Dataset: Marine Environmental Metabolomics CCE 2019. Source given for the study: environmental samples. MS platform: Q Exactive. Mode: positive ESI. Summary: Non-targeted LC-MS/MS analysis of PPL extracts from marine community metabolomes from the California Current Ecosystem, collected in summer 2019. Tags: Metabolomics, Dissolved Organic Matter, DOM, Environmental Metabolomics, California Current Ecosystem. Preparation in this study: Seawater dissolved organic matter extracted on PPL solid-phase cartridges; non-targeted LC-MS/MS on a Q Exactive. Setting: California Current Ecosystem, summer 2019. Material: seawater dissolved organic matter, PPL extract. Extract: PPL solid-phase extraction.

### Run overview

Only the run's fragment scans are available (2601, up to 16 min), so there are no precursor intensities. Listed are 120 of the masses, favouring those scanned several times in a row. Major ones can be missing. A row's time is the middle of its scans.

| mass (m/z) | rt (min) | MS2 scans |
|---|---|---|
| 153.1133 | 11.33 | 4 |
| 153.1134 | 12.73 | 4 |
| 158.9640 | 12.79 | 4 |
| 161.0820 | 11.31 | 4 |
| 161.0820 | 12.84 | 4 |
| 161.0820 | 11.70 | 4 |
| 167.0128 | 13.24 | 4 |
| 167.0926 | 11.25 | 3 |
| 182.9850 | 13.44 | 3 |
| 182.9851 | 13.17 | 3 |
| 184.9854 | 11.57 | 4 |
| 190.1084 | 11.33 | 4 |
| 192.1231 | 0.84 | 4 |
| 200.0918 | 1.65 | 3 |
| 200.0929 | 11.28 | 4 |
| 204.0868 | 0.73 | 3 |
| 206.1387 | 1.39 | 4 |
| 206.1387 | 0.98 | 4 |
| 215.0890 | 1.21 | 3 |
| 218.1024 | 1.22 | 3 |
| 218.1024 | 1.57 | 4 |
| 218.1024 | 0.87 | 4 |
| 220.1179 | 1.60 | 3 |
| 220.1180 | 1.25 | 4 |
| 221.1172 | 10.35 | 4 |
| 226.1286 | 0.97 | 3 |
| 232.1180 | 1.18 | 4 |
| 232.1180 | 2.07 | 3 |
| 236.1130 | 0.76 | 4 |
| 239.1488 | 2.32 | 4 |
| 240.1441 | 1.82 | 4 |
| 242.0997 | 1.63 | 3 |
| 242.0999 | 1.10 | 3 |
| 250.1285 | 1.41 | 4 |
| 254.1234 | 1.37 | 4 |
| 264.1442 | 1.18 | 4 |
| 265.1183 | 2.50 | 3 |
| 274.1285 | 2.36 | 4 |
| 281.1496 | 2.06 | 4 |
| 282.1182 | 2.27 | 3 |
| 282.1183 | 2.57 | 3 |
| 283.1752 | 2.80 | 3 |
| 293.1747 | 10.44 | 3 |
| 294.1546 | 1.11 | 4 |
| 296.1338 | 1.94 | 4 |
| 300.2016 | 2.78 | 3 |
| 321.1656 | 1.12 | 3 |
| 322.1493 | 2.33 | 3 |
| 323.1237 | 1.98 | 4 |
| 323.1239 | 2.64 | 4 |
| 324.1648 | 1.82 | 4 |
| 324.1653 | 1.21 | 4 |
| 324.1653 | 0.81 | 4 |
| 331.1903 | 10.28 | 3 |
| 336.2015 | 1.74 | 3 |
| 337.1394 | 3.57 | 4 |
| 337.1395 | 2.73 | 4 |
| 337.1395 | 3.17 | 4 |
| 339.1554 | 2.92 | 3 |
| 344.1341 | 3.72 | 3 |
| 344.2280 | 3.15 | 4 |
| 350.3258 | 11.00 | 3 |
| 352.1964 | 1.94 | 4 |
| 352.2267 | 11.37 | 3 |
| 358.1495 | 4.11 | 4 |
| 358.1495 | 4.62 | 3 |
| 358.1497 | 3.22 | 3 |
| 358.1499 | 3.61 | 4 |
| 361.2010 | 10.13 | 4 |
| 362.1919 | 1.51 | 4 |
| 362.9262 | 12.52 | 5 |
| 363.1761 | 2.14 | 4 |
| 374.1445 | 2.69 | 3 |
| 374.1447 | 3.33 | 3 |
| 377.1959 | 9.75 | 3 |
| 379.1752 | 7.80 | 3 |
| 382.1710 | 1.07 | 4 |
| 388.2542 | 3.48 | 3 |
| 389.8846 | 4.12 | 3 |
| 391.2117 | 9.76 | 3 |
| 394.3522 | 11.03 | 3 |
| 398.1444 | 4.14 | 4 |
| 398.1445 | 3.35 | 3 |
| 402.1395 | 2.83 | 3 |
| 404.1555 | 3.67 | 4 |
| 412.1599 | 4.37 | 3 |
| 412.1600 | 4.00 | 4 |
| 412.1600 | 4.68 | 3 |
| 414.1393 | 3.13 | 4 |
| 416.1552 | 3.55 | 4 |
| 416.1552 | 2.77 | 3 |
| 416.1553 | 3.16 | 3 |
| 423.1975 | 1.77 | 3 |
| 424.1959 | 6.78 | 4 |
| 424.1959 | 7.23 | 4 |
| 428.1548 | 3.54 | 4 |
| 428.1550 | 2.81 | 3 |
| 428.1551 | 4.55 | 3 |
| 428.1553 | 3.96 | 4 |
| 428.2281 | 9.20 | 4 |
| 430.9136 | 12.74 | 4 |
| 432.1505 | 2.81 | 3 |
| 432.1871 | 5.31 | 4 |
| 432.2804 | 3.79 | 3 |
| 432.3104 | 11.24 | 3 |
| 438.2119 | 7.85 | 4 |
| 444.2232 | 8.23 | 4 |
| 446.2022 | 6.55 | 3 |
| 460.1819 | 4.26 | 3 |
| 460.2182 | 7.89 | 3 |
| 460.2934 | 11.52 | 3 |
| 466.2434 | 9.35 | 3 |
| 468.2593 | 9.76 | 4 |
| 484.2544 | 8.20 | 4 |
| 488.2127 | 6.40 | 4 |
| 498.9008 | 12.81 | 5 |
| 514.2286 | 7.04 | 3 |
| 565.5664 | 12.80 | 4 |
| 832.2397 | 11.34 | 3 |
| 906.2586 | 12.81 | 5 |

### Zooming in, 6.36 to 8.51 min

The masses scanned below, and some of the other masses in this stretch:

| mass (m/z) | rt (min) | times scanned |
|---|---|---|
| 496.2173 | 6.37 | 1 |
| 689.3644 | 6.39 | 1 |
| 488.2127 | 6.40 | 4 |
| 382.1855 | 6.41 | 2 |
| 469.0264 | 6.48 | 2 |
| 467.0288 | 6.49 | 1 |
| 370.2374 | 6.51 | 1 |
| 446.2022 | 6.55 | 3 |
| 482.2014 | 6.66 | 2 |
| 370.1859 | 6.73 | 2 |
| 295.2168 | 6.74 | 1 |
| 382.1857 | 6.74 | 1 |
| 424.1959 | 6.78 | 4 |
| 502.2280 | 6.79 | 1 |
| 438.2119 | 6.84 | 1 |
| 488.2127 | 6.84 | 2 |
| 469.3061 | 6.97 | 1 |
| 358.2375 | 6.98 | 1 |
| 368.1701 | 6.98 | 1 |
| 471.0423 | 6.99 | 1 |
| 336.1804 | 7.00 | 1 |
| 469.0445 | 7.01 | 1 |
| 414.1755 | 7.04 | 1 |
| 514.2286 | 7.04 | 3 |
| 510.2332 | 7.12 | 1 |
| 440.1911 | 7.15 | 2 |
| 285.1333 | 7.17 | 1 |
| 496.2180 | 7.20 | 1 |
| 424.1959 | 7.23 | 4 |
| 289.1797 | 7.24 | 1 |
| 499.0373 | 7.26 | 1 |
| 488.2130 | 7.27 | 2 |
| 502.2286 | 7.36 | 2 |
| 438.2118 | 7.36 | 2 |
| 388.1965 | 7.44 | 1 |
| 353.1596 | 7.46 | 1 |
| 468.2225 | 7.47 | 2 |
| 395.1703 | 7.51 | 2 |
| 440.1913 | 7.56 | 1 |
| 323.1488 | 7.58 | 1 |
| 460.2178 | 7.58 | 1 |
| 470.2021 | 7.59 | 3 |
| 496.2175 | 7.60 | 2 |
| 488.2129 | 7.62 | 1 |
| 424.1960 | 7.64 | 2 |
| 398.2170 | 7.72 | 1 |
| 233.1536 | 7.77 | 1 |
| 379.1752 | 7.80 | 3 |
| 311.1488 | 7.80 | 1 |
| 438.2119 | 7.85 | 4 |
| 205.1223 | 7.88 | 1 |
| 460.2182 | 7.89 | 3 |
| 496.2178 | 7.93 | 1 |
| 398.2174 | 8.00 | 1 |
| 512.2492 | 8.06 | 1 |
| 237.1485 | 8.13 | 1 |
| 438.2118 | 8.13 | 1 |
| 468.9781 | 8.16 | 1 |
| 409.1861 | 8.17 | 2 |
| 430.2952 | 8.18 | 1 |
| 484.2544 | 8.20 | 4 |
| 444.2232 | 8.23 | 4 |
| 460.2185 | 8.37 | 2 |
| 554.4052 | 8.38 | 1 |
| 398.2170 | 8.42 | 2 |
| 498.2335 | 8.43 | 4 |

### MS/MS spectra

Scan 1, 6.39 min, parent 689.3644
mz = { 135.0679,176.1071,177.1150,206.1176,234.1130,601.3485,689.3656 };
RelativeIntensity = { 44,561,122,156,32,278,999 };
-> Formula candidates: C36H53N2O11+ 0.24.

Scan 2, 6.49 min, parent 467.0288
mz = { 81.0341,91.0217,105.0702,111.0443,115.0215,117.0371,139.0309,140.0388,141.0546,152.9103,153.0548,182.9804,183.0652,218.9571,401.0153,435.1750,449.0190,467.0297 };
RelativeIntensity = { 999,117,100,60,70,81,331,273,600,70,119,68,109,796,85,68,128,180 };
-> Precursor loses H2O to 449.0190. Low-mass fragments fit 153.0548 C8H9O3+, 141.0546 C7H9O3+, 111.0443 C6H7O2+, 105.0702 C8H9+, 81.0341 C5H5O+.

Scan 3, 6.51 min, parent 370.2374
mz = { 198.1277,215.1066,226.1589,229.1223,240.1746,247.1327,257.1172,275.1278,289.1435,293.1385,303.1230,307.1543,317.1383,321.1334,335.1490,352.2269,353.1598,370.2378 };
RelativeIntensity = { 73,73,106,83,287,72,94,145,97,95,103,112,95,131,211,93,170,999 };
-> Precursor loses H2O to 352.2269. Tentative composition C23H32NO3+.

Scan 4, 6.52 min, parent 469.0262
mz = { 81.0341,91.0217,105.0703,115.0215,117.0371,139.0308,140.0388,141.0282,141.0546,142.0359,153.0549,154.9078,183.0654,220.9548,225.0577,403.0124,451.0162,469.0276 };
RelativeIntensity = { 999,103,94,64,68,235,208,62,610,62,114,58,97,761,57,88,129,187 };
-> Precursor loses H2O to 451.0162. Low-mass fragments fit 153.0549 C8H9O3+, 141.0546 C7H9O3+, 105.0703 C8H9+, 81.0341 C5H5O+.

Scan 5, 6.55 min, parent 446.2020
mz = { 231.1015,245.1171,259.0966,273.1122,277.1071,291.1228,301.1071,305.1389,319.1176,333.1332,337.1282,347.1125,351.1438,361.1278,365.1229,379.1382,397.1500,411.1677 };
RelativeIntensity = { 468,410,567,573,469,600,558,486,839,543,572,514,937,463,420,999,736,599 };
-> Assigned product ions: 351.1438 C18H23O7+, 319.1176 C17H19O6+. C20H32NO10+; most likely C20H28O10 as [M+NH4]+. No structure assigned. Estimated probability 0.99.

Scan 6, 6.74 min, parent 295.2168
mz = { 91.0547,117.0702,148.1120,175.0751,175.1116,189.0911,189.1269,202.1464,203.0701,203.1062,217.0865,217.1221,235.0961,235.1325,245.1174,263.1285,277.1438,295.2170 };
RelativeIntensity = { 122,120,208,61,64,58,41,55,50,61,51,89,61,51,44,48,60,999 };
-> Composition C20H27N2+; not identified further. This scan alone may not settle the call.

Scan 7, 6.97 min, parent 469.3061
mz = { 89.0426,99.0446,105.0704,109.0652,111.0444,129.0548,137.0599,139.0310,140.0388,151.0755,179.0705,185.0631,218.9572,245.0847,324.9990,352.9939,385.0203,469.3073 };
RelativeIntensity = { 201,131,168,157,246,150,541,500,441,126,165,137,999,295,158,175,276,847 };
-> Low-mass fragments fit 129.0548 C6H9O3+, 111.0444 C6H7O2+, 109.0652 C7H9O+, 105.0704 C8H9+, 99.0446 C5H7O2+.

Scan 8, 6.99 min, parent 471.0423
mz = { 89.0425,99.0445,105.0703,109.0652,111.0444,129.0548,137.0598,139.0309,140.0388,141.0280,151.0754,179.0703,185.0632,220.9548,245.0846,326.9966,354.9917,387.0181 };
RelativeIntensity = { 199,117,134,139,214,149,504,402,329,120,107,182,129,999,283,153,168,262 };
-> Low-mass fragments fit 129.0548 C6H9O3+, 111.0444 C6H7O2+, 109.0652 C7H9O+, 105.0703 C8H9+, 99.0445 C5H7O2+.

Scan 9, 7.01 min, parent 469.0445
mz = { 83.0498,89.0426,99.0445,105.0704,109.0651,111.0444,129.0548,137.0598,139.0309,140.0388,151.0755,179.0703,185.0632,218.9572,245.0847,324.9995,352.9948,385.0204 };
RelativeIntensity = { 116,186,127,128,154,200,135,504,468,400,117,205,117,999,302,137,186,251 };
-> Low-mass fragments fit 129.0548 C6H9O3+, 111.0444 C6H7O2+, 109.0651 C7H9O+, 105.0704 C8H9+, 99.0445 C5H7O2+.

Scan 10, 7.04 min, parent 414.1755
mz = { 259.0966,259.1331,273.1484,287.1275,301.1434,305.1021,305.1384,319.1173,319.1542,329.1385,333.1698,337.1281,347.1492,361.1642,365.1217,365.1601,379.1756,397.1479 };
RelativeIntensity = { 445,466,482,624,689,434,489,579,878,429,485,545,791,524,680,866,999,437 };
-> C19H28NO9+; most likely C19H24O9 as [M+NH4]+. No structure assigned. Estimated probability 0.96.

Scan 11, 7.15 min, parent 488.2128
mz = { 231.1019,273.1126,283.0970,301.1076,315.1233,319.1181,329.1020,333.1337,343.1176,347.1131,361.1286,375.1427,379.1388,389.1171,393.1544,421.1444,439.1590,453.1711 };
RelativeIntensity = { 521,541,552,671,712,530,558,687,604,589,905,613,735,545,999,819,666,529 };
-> C22H34NO11+; most likely C22H30O11 as [M+NH4]+. No structure assigned. Estimated probability 0.75.

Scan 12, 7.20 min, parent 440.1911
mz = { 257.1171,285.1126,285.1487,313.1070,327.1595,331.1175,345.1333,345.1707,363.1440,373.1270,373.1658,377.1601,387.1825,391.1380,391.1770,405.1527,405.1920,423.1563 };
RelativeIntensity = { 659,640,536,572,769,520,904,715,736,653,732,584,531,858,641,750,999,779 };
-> C21H30NO9+; most likely C21H26O9 as [M+NH4]+. No structure assigned. Estimated probability 0.95.

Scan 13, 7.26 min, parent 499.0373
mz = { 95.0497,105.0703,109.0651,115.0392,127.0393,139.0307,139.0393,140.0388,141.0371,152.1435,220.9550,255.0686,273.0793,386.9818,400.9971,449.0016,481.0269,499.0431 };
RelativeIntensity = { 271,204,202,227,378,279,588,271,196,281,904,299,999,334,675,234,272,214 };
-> Precursor loses H2O to 481.0269. Low-mass fragments fit 152.1435 C10H18N+, 139.0393 C7H7O3+, 127.0393 C6H7O3+, 115.0392 C5H7O3+, 95.0497 C6H7O+.

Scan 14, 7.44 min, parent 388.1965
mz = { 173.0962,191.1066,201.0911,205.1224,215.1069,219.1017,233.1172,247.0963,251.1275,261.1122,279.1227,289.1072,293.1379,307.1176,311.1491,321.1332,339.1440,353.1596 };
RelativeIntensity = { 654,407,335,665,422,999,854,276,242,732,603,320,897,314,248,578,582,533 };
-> Precursor loses H2O + NH3 to 353.1596. C18H30NO8+; most likely C18H26O8 as [M+NH4]+. No structure assigned. Estimated probability 0.99.

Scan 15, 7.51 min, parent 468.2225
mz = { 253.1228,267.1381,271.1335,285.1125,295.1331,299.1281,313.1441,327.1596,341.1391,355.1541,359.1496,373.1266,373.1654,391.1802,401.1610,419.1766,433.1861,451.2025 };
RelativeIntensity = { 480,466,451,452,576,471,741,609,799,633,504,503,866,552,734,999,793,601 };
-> Precursor loses H2O + NH3 to 433.1861. C23H34NO9+; most likely C23H30O9 as [M+NH4]+. No structure assigned. Estimated probability 0.99.

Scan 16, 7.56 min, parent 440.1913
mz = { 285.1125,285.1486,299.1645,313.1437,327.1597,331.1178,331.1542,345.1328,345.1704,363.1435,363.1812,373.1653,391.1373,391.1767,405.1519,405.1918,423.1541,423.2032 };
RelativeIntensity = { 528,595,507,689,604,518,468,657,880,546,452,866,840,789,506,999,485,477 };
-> C21H30NO9+; most likely C21H26O9 as [M+NH4]+. No structure assigned. Estimated probability 0.98.

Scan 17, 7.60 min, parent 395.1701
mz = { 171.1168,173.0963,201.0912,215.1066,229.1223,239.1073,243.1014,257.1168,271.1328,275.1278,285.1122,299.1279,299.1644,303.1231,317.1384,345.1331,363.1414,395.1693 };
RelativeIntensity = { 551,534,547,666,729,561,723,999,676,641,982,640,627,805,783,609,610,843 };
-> Precursor loses C6H12O6 to 215.1066. Peaks explained: 317.1384 C18H21O5+, 303.1231 C17H19O5+, 285.1122 C17H17O4+, 229.1223 C15H17O2+. C20H27O8+; most likely C20H26O8 as [M+H]+. No structure assigned. Estimated probability 0.97.

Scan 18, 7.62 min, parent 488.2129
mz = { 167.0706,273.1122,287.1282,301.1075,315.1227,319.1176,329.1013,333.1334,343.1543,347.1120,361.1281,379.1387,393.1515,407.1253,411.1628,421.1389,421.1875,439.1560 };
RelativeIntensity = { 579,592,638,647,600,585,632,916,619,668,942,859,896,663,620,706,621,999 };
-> Fragments: 379.1387 C19H23O8+, 361.1281 C19H21O7+, 343.1543 C20H23O5+, 167.0706 C9H11O3+. Tentative composition C22H34NO11+.

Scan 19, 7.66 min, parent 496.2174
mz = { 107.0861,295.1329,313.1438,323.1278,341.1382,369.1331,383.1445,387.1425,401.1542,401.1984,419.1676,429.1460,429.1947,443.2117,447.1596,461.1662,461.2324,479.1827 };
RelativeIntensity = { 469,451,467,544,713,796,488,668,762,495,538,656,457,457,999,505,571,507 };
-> C24H34NO10+; most likely C24H30O10 as [M+NH4]+. No structure assigned.

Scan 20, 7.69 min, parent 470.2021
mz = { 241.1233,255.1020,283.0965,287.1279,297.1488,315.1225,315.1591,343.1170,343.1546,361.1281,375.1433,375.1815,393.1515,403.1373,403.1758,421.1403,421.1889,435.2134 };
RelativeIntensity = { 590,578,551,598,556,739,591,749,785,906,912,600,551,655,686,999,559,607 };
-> C22H32NO10+; most likely C22H28O10 as [M+NH4]+. No structure assigned. Estimated probability 0.96.

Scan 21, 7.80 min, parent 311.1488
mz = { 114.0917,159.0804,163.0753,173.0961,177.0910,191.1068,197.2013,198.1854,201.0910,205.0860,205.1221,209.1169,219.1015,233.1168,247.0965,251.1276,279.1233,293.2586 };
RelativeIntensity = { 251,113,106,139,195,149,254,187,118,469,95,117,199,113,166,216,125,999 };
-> Precursor loses CH4O to 279.1233, C2H4O2 to 251.1276. Fragment formulas: 251.1276 C14H19O4+, 219.1015 C13H15O3+, 205.0860 C12H13O3+. C16H23O6+; most likely C16H22O6 as [M+H]+. No structure assigned. Estimated probability 0.92.
Possible structures for C16H22O6 [M+H]+ (probability):
COC(=O)CCc1oc(CCCC(C)=O)c(C)c1C(=O)OC 0.13
trimethyl 6,7-dimethylidenecyclooctane-1,1,4-tricarboxylate, C=C1CC(C(=O)OC)CCC(C(=O)OC)(C(=O)OC)CC1=C 0.03
something else 0.84

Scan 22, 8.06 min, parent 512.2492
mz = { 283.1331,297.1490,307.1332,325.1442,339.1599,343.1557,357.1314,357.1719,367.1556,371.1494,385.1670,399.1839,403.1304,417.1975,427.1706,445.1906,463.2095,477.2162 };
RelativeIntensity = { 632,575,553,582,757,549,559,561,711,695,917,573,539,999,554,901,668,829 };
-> Tentative composition C25H38NO10+. This scan alone may not settle the call.

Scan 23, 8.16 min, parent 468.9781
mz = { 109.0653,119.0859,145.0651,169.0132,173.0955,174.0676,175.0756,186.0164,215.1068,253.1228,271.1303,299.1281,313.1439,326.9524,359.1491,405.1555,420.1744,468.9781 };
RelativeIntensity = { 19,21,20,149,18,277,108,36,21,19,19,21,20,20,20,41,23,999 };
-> Low-mass fragments fit 119.0859 C9H11+, 109.0653 C7H9O+.

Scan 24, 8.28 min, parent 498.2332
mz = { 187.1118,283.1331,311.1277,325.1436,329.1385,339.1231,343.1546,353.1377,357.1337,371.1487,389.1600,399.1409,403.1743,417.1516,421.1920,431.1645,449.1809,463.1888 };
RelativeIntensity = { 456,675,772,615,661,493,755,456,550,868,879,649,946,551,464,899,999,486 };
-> Tentative composition C24H36NO10+. Estimated probability 0.89.

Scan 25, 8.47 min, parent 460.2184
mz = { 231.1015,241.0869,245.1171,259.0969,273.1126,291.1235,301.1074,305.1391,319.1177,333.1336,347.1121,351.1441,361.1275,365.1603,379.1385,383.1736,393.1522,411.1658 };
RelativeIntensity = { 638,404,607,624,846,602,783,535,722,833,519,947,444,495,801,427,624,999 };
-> Peaks explained: 411.1658 C20H27O9+, 351.1441 C18H23O7+. Tentative composition C21H34NO10+. Estimated probability 0.75.

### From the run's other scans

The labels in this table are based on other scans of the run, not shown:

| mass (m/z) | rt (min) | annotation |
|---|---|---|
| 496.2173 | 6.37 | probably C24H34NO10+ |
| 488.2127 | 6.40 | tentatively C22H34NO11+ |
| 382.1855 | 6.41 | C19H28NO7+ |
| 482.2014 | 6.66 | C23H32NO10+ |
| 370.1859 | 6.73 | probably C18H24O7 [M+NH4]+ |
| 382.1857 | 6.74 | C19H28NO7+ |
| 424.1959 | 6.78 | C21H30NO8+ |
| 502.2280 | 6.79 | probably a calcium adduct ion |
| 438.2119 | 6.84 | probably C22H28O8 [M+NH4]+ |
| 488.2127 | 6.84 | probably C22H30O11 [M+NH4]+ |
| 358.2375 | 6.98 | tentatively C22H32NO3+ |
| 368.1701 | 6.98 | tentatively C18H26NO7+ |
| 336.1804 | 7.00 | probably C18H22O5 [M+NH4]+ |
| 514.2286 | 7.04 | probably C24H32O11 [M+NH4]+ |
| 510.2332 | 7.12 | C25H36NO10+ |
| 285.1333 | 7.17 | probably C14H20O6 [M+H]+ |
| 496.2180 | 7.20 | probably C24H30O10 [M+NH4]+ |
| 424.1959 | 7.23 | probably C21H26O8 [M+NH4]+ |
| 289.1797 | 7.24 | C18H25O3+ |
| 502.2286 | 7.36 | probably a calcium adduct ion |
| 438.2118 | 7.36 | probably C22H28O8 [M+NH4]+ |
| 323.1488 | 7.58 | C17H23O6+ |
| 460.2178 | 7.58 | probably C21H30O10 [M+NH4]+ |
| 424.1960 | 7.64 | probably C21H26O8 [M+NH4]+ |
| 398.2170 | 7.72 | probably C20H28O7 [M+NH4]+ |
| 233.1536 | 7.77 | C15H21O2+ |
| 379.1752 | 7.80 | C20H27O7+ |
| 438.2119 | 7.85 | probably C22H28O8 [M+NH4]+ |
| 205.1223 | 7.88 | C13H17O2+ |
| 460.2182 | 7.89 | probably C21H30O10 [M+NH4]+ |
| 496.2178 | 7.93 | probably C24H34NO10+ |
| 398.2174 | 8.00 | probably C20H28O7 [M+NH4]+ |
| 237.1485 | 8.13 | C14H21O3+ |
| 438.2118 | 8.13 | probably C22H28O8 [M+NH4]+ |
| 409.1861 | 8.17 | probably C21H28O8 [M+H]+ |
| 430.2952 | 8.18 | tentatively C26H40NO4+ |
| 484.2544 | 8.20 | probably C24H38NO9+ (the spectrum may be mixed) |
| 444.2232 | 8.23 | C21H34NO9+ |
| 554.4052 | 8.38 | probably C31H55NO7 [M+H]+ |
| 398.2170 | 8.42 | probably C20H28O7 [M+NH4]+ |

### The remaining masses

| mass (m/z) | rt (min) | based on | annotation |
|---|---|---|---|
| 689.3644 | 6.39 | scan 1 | not assigned |
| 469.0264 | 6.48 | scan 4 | not assigned |
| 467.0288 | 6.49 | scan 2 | not assigned |
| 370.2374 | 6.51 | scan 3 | tentatively C23H32NO3+ |
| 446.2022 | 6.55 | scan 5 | probably C20H28O10 [M+NH4]+ |
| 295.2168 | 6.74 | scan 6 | probably C20H27N2+ |
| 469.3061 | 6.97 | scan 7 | not assigned |
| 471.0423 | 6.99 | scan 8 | not assigned |
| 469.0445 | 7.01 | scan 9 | not assigned |
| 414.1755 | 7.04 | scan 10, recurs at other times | probably C19H24O9 [M+NH4]+ (perhaps background, or a peak's tail) |
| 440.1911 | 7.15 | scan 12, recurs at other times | probably C21H26O9 [M+NH4]+ (perhaps background, or a peak's tail) |
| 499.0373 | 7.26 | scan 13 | not assigned |
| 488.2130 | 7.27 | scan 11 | probably C22H30O11 [M+NH4]+ |
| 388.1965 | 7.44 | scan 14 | probably C18H26O8 [M+NH4]+ |
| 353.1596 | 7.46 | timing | probably [M+H-H2O]+ of the molecule that gives 388.1965 (C18H26O8) |
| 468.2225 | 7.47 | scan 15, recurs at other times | probably C23H30O9 [M+NH4]+ (perhaps background, or a peak's tail) |
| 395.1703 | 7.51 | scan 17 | probably C20H26O8 [M+H]+ |
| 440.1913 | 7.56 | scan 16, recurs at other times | probably C21H26O9 [M+NH4]+ (perhaps background, or a peak's tail) |
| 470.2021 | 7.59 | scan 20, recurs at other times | probably C22H28O10 [M+NH4]+ (perhaps background, or a peak's tail) |
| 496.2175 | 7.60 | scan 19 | probably C24H30O10 [M+NH4]+ |
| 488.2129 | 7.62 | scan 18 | tentatively C22H34NO11+ |
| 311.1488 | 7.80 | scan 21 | probably C16H22O6 [M+H]+ |
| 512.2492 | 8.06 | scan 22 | tentatively C25H38NO10+ |
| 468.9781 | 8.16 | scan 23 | not assigned |
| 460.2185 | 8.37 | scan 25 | tentatively C21H34NO10+ |
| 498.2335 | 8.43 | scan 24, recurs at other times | tentatively C24H36NO10+ (perhaps background, or a peak's tail) |

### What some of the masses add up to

- At 7.44 min, 2 masses probably come from one molecule, C18H26O8: 388.1965 [M+NH4]+ and 353.1596 [M+H-H2O]+.